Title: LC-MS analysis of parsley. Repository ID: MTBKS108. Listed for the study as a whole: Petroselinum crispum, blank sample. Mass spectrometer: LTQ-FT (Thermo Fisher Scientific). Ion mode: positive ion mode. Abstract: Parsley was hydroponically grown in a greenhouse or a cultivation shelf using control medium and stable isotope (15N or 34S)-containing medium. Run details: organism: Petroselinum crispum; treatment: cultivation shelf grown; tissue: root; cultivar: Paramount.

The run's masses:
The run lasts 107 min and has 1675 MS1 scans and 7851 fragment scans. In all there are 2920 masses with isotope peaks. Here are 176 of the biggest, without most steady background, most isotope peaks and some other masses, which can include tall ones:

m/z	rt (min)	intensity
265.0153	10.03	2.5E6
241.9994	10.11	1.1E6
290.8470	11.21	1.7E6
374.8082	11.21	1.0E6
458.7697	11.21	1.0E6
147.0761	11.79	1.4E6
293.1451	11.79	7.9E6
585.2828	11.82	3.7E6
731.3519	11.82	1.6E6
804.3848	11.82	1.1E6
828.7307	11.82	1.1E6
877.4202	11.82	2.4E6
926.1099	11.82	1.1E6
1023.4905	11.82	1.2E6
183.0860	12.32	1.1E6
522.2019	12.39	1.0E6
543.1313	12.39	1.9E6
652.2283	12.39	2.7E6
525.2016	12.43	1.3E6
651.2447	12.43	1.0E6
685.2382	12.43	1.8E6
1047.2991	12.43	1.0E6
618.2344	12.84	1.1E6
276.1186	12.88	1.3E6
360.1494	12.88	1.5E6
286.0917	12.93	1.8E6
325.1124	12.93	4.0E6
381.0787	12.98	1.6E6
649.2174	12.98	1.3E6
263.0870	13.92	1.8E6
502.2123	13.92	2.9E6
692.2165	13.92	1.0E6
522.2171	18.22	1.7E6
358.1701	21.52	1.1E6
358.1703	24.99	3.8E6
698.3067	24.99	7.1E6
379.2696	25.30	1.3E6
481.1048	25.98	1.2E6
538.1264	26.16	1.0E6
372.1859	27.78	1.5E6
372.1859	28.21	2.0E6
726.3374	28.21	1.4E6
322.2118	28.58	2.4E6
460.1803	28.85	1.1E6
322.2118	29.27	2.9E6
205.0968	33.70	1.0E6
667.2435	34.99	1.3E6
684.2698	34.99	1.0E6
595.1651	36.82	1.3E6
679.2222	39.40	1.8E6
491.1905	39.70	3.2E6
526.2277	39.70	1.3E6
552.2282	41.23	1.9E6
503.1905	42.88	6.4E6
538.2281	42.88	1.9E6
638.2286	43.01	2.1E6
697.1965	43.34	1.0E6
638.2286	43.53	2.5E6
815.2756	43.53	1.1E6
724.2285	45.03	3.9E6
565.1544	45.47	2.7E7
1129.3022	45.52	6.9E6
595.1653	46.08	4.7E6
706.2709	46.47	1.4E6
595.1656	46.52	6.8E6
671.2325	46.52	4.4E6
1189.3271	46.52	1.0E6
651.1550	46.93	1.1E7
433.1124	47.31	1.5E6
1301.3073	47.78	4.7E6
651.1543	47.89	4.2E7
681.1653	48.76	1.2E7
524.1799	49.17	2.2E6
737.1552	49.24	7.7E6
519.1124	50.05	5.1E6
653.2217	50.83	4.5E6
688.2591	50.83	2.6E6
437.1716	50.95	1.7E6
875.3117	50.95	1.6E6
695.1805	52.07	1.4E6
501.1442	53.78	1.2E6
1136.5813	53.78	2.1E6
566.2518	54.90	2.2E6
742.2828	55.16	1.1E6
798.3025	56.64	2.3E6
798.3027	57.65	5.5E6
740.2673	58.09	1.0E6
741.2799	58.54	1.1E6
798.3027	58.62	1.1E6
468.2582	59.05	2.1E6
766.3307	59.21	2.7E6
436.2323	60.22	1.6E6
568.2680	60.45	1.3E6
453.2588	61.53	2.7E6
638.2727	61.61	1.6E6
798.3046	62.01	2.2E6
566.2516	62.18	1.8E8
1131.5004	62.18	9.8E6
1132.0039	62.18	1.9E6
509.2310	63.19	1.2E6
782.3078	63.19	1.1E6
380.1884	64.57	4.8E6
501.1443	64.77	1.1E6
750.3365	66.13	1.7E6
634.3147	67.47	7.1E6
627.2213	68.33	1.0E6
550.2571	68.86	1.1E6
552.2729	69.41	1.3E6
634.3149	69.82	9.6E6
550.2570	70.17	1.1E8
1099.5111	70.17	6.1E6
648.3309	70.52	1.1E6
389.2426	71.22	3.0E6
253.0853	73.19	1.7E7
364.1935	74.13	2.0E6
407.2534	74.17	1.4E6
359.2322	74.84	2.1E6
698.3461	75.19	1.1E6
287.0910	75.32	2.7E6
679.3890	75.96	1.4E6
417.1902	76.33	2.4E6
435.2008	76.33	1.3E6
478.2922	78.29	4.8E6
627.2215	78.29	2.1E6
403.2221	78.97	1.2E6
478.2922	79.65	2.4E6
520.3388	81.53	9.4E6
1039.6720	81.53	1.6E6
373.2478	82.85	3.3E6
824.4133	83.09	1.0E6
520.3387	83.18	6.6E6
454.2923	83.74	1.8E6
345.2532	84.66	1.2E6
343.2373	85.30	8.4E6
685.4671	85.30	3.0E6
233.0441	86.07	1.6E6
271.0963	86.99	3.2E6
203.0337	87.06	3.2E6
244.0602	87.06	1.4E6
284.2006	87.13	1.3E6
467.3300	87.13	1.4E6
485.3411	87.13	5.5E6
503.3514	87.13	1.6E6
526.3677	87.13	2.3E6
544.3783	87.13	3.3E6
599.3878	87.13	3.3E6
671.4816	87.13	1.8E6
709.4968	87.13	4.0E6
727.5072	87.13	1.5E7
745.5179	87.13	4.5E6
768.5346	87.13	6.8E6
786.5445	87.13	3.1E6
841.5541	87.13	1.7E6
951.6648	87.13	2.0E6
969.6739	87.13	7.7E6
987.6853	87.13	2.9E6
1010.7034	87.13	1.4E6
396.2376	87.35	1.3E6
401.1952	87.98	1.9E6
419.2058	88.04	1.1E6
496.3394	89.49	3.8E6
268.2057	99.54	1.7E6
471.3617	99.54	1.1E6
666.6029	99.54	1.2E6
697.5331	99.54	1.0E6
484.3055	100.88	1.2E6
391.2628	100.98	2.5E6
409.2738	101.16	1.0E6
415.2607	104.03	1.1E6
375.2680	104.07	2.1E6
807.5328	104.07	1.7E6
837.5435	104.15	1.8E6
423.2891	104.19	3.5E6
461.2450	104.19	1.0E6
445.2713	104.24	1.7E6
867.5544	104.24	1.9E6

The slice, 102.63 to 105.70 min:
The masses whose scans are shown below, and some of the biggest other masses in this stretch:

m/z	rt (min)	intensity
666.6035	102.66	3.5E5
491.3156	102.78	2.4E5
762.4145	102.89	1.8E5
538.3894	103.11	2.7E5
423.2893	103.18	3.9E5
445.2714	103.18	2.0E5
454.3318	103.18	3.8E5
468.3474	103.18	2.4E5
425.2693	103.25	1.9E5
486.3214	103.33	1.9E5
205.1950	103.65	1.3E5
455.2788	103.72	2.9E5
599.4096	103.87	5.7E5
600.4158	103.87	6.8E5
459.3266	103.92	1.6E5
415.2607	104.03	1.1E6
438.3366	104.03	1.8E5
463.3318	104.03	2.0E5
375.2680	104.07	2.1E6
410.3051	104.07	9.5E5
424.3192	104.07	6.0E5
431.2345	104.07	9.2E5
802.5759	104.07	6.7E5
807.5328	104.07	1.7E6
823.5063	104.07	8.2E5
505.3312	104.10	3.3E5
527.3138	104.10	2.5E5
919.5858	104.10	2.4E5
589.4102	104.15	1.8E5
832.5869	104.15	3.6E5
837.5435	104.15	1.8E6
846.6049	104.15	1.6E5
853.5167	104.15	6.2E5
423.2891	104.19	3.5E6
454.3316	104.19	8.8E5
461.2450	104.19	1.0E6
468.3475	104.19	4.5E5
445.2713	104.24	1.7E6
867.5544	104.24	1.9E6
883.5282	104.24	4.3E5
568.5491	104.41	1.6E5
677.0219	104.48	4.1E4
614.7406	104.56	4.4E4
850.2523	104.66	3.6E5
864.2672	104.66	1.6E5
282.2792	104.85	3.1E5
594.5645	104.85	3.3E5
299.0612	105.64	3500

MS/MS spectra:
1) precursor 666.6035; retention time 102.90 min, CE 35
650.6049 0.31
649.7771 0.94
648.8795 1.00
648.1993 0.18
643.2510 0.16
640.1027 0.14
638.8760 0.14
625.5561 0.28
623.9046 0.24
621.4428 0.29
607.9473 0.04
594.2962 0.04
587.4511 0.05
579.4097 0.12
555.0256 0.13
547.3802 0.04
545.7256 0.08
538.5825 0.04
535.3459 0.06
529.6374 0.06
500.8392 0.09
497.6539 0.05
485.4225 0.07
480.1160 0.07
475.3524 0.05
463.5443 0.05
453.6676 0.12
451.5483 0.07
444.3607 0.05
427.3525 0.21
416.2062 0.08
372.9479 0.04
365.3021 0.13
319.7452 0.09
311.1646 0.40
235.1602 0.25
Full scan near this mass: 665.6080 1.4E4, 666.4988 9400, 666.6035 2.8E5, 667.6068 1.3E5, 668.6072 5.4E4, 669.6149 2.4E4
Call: Ion formula probably C41H80NO5+. Some main peaks are unassigned, so the spectrum may be mixed.

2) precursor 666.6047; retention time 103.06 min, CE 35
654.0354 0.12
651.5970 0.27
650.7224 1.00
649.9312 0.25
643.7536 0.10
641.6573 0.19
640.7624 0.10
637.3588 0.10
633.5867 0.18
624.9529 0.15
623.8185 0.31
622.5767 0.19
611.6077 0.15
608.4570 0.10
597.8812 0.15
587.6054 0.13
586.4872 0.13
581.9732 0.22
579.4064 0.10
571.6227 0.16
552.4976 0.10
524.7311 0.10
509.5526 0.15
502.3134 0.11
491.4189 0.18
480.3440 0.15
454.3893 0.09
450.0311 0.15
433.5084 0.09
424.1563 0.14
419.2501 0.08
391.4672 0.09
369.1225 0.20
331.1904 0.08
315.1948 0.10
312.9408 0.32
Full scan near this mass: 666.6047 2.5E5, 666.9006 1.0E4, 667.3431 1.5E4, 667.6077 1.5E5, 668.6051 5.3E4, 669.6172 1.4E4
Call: Ion formula probably C41H80NO5+. This scan alone may not settle the call. Some main peaks are unassigned, so the spectrum may be mixed.

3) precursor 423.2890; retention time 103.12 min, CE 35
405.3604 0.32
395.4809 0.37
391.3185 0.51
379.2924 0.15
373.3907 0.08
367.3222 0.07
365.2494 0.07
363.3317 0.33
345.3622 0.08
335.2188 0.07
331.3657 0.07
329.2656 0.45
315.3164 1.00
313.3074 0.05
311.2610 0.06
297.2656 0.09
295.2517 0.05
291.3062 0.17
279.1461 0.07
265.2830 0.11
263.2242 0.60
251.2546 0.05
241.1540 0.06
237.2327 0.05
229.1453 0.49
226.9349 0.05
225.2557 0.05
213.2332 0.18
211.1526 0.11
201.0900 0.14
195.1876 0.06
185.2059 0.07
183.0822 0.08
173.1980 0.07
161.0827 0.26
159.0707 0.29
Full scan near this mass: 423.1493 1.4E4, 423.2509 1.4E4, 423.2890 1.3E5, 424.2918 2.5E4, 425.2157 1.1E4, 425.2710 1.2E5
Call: Ion formula probably C28H39O3+. This scan alone may not settle the call. Some main peaks are unassigned, so the spectrum may be mixed.

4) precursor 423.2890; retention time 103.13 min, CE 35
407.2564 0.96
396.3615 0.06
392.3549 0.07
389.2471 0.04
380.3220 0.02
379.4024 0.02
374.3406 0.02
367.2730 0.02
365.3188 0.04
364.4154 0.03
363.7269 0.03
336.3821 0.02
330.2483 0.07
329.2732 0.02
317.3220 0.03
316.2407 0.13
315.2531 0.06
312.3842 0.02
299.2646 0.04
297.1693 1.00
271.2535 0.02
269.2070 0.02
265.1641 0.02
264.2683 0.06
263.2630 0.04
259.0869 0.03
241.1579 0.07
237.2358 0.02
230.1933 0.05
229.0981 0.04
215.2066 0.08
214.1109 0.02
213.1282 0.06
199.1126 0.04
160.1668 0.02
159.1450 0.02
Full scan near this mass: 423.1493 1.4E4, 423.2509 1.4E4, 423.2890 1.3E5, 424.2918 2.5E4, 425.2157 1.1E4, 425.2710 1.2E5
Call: Ion formula probably C28H39O3+. This scan alone may not settle the call.
Annotated peaks:
407.2564 = C27H35O3+ (CH4 lost)
316.2407 = C21H32O2+•
241.1579 = C17H21O+ (C11H18O2 lost)
213.1282 = C15H17O+
199.1126 = C14H15O+

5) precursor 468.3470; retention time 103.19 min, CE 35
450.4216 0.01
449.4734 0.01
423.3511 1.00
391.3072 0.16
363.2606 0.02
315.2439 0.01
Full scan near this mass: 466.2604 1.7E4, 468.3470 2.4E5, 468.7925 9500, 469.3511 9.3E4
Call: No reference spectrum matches. Formula candidates: C30H46NO3+, score 0.81. Top candidate: [M+H]+ of C30H45NO3.

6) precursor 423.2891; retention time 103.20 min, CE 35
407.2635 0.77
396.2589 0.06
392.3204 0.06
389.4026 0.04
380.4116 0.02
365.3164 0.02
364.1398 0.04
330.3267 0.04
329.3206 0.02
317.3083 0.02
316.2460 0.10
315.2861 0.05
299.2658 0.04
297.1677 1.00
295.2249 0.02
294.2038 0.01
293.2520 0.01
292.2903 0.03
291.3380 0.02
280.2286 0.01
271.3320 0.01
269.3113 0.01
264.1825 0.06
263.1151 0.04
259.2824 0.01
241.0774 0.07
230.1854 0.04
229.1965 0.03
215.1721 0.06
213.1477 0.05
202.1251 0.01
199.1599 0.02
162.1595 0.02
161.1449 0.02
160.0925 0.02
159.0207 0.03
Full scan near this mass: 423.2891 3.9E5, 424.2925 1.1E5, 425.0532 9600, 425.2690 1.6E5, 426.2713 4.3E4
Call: Ion formula probably C28H39O3+. This scan alone may not settle the call. Some main peaks are unassigned, so the spectrum may be mixed.

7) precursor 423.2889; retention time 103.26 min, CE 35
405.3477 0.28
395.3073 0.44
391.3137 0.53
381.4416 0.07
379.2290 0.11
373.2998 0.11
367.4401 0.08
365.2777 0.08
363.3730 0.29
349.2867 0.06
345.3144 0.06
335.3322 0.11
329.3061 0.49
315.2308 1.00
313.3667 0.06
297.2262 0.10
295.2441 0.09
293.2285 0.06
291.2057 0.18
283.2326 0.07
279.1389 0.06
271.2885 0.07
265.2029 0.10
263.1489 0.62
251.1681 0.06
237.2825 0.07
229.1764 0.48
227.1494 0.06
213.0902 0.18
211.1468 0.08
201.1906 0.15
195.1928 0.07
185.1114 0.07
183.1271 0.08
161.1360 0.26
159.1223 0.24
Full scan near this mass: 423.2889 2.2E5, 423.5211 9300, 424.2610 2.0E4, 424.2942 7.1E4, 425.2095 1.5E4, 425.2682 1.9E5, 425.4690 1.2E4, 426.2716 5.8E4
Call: Ion formula probably C28H39O3+. Some main peaks are unassigned, so the spectrum may be mixed.

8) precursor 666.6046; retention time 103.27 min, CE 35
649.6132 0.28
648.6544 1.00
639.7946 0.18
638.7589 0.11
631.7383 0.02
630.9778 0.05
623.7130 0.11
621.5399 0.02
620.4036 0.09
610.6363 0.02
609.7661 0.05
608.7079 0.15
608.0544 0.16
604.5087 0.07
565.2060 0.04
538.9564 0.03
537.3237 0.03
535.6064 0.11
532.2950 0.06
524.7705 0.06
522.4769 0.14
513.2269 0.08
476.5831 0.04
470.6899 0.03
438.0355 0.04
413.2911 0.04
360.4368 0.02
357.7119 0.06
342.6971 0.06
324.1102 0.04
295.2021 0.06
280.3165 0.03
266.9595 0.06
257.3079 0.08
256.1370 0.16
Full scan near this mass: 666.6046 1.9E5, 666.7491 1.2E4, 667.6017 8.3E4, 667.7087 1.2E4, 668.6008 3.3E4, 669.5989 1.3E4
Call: Likely inorganic or metal-containing ion.

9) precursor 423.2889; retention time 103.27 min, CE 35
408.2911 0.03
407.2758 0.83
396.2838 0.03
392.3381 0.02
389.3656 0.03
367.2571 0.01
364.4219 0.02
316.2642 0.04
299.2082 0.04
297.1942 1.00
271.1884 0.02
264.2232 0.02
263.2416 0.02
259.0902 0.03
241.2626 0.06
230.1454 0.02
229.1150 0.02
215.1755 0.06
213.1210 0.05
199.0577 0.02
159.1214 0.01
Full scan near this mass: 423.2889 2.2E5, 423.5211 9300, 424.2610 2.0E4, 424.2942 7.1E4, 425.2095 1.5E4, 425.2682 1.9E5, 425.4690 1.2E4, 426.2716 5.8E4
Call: Ion formula probably C28H39O3+. This scan alone may not settle the call. Some main peaks are unassigned, so the spectrum may be mixed.

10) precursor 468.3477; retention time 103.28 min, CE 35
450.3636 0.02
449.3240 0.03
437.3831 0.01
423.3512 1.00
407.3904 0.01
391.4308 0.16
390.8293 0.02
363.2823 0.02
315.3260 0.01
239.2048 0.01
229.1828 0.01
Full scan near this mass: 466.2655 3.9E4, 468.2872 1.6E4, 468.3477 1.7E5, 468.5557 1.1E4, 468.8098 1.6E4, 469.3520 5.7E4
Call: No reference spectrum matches. Formula candidates: C30H46NO3+, score 0.53. Top candidate: [M+H]+ of C30H45NO3.

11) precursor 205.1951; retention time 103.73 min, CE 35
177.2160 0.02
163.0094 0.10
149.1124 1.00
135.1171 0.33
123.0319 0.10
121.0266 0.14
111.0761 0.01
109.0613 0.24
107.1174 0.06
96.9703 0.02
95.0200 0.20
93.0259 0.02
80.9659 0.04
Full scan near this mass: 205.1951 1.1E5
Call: Ion formula probably C15H25+. Some main peaks are unassigned, so the spectrum may be mixed.

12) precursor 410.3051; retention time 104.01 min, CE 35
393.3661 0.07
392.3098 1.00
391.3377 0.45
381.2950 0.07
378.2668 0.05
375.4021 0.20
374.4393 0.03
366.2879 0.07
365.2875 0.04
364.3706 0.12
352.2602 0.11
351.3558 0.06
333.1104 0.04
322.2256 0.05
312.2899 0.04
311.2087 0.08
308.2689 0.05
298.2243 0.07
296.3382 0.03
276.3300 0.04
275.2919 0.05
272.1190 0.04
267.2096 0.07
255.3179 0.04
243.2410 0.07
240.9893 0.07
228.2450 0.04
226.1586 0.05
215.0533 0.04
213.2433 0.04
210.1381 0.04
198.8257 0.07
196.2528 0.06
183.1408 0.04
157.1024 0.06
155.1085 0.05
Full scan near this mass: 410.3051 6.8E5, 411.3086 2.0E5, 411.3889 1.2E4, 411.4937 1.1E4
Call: Ion formula probably C27H40NO2+. Some main peaks are unassigned, so the spectrum may be mixed.

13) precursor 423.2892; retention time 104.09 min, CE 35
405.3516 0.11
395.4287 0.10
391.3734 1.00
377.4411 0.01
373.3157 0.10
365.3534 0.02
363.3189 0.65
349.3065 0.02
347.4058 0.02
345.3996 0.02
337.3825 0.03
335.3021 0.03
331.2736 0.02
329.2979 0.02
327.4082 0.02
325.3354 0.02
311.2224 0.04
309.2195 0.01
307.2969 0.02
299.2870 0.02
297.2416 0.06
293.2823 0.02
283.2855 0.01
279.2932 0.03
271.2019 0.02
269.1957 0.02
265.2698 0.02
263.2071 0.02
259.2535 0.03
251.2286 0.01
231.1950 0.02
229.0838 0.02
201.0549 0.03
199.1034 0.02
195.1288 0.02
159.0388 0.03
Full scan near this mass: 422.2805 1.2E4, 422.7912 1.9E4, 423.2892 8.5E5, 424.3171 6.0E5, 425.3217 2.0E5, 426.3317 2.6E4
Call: Ion formula probably C28H39O3+. This scan alone may not settle the call. Some main peaks are unassigned, so the spectrum may be mixed.

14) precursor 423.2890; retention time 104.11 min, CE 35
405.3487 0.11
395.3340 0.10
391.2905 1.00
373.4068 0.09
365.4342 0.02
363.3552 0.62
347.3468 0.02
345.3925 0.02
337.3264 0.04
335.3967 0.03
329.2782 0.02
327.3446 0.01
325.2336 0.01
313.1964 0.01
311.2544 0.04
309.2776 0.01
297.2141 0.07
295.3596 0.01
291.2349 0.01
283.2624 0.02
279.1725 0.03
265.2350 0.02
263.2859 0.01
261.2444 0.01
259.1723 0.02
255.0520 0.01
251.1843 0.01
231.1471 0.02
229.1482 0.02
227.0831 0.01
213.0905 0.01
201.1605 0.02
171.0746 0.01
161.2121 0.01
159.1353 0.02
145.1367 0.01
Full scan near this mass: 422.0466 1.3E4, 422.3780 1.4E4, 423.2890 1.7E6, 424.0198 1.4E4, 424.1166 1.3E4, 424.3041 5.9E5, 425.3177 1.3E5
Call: Ion formula probably C28H39O3+. This scan alone may not settle the call. Some main peaks are unassigned, so the spectrum may be mixed.

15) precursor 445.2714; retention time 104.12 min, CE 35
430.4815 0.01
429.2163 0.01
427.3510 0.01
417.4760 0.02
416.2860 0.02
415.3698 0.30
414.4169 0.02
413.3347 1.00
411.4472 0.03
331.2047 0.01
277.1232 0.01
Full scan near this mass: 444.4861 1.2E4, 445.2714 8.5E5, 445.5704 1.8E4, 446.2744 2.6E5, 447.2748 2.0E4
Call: Appears at about the same time as scan 13, and together they fit one molecule, C28H38O3, as [M+H]+ there and [M+Na]+ here. So this ion is probably C28H38NaO3+.

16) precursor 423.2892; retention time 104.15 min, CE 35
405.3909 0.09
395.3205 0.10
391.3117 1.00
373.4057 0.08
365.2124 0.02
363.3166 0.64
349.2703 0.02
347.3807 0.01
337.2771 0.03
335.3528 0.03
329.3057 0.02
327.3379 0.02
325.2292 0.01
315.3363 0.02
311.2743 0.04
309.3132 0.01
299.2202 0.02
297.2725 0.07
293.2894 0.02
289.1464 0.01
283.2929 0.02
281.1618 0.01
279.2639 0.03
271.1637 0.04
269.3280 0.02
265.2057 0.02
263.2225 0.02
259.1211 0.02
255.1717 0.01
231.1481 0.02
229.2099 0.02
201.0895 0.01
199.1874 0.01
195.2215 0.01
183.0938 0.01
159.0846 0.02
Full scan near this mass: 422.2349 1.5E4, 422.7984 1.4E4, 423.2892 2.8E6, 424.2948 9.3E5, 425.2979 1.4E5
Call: Ion formula probably C28H39O3+. This scan alone may not settle the call. Some main peaks are unassigned, so the spectrum may be mixed.

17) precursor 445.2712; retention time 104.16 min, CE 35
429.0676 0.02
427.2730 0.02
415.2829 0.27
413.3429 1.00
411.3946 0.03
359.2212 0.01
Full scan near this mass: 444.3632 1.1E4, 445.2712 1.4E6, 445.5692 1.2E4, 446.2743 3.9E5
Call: Comes out with scan 13, and together they fit one molecule, C28H38O3, as [M+H]+ there and [M+Na]+ here. That would make the ion C28H38NaO3+.

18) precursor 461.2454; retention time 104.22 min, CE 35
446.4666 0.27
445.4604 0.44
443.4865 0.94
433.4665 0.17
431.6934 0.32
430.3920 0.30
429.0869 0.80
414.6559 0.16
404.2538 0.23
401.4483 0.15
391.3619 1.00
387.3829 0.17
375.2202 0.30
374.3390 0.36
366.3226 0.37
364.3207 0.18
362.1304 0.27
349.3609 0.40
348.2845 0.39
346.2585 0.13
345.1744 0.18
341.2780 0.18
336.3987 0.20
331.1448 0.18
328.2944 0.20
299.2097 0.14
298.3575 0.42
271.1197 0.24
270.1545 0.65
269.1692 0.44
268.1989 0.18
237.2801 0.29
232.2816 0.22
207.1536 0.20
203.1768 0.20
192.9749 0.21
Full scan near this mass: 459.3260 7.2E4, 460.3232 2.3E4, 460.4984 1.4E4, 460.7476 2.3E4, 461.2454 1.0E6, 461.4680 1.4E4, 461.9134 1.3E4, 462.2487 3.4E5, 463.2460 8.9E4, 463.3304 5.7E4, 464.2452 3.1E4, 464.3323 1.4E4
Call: Appears at about the same time as scan 13, and together they fit one molecule, C28H38O3, as [M+H]+ there and [M+K]+ here. That would make the ion C28H38KO3+.

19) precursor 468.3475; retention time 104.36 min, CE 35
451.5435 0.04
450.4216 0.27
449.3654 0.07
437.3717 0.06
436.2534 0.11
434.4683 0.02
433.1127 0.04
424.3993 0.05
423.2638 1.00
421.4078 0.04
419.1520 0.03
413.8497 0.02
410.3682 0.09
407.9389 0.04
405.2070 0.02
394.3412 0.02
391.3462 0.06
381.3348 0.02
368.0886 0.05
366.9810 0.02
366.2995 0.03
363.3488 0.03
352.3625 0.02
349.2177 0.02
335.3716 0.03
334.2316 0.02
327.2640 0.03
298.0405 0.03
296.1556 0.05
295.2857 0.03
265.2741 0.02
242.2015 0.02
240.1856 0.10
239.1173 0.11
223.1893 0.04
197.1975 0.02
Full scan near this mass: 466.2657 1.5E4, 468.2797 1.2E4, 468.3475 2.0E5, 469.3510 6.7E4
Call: Ion formula probably C30H46NO3+. This scan alone may not settle the call. Some main peaks are unassigned, so the spectrum may be mixed.

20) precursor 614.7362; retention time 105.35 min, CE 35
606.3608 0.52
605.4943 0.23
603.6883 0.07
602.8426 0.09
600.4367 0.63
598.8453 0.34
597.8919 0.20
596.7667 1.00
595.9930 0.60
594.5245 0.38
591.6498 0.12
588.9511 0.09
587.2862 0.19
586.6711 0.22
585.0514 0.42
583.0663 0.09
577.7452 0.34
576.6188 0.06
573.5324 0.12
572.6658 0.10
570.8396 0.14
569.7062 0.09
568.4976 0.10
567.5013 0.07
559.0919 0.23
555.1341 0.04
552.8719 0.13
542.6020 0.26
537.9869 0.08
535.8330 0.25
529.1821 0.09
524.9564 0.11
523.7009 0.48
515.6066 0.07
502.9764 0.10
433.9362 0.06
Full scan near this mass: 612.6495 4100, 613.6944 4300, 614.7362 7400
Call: Likely inorganic or metal-containing ion.

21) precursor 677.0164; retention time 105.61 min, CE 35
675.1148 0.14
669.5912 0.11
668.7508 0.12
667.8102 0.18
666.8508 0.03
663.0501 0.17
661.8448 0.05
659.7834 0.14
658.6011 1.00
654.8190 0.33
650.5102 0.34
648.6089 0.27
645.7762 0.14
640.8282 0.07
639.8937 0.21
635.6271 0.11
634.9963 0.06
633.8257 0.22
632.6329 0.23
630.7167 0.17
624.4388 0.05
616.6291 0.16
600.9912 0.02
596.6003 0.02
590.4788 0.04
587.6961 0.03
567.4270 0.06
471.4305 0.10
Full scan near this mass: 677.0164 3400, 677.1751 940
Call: Likely inorganic or metal-containing ion.

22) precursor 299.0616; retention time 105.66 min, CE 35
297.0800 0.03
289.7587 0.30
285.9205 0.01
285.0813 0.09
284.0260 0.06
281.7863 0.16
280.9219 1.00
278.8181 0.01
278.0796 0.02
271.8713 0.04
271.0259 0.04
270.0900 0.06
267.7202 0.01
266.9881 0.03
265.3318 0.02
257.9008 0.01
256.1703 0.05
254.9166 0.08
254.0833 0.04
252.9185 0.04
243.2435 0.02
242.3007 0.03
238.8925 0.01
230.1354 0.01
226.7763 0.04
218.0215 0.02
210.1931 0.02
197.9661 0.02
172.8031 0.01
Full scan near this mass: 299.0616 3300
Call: Ion formula probably C12H16N2O3PS+. Some main peaks are unassigned, so the spectrum may be mixed.

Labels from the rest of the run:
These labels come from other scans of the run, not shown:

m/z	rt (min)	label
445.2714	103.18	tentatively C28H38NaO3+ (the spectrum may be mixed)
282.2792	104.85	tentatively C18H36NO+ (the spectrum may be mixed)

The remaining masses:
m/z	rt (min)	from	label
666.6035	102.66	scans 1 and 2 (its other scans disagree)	tentatively C41H80NO5+ (the spectrum may be mixed)
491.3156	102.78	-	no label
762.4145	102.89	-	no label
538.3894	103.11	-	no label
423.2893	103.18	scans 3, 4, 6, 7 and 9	tentatively C28H39O3+ (the spectrum may be mixed)
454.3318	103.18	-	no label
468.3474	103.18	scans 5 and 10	no label
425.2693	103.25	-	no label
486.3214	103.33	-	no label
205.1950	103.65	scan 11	tentatively C15H25+ (the spectrum may be mixed)
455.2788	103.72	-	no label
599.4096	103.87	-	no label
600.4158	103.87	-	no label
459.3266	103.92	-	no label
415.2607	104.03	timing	probably [M+Na]+ of the molecule that gives 410.3051 (tentatively C27H36O2)
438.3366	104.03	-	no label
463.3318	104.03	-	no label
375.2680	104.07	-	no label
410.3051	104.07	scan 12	tentatively C27H40NO2+ (the spectrum may be mixed), which with 415.2607, 431.2345, 802.5759 and 823.5063 fits [M+NH4]+ of C27H36O2
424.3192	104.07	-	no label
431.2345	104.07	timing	probably [M+K]+ of the molecule that gives 410.3051 (tentatively C27H36O2)
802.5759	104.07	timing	probably [2M+NH4]+ of the molecule that gives 410.3051 (tentatively C27H36O2)
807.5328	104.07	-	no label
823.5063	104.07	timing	probably [2M+K]+ of the molecule that gives 410.3051 (tentatively C27H36O2)
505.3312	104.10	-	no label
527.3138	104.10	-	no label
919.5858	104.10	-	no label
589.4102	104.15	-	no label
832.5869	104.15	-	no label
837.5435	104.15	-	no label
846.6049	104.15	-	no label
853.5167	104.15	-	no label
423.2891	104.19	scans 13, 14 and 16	tentatively C28H39O3+ (the spectrum may be mixed), which with 445.2713, 461.2450, 867.5544 and 883.5282 fits [M+H]+ of C28H38O3
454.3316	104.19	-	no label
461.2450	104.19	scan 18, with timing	probably [M+K]+ of the molecule that gives 423.2891 (tentatively C28H38O3)
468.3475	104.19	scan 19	tentatively C30H46NO3+ (the spectrum may be mixed)
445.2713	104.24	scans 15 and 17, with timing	probably [M+Na]+ of the molecule that gives 423.2891 (tentatively C28H38O3)
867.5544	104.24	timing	probably [2M+Na]+ of the molecule that gives 423.2891 (tentatively C28H38O3)
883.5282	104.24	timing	probably [2M+K]+ of the molecule that gives 423.2891 (tentatively C28H38O3)
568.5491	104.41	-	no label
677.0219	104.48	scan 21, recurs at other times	probably an inorganic or metal-containing ion (perhaps background, or a peak's tail)
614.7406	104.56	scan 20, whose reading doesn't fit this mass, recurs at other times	no label (perhaps background, or a peak's tail)
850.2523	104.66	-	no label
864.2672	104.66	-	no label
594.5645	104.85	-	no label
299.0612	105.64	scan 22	tentatively C12H16N2O3PS+ (the spectrum may be mixed)

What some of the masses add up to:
- At 104.07 min, 5 masses probably come from one molecule, C27H36O2: 410.3051 [M+NH4]+, 415.2607 [M+Na]+, 431.2345 [M+K]+, 802.5759 [2M+NH4]+ and 823.5063 [2M+K]+.
- At 104.19 min, 5 masses probably come from one molecule, C28H38O3: 423.2891 [M+H]+, 445.2713 [M+Na]+, 461.2450 [M+K]+, 867.5544 [2M+Na]+ and 883.5282 [2M+K]+.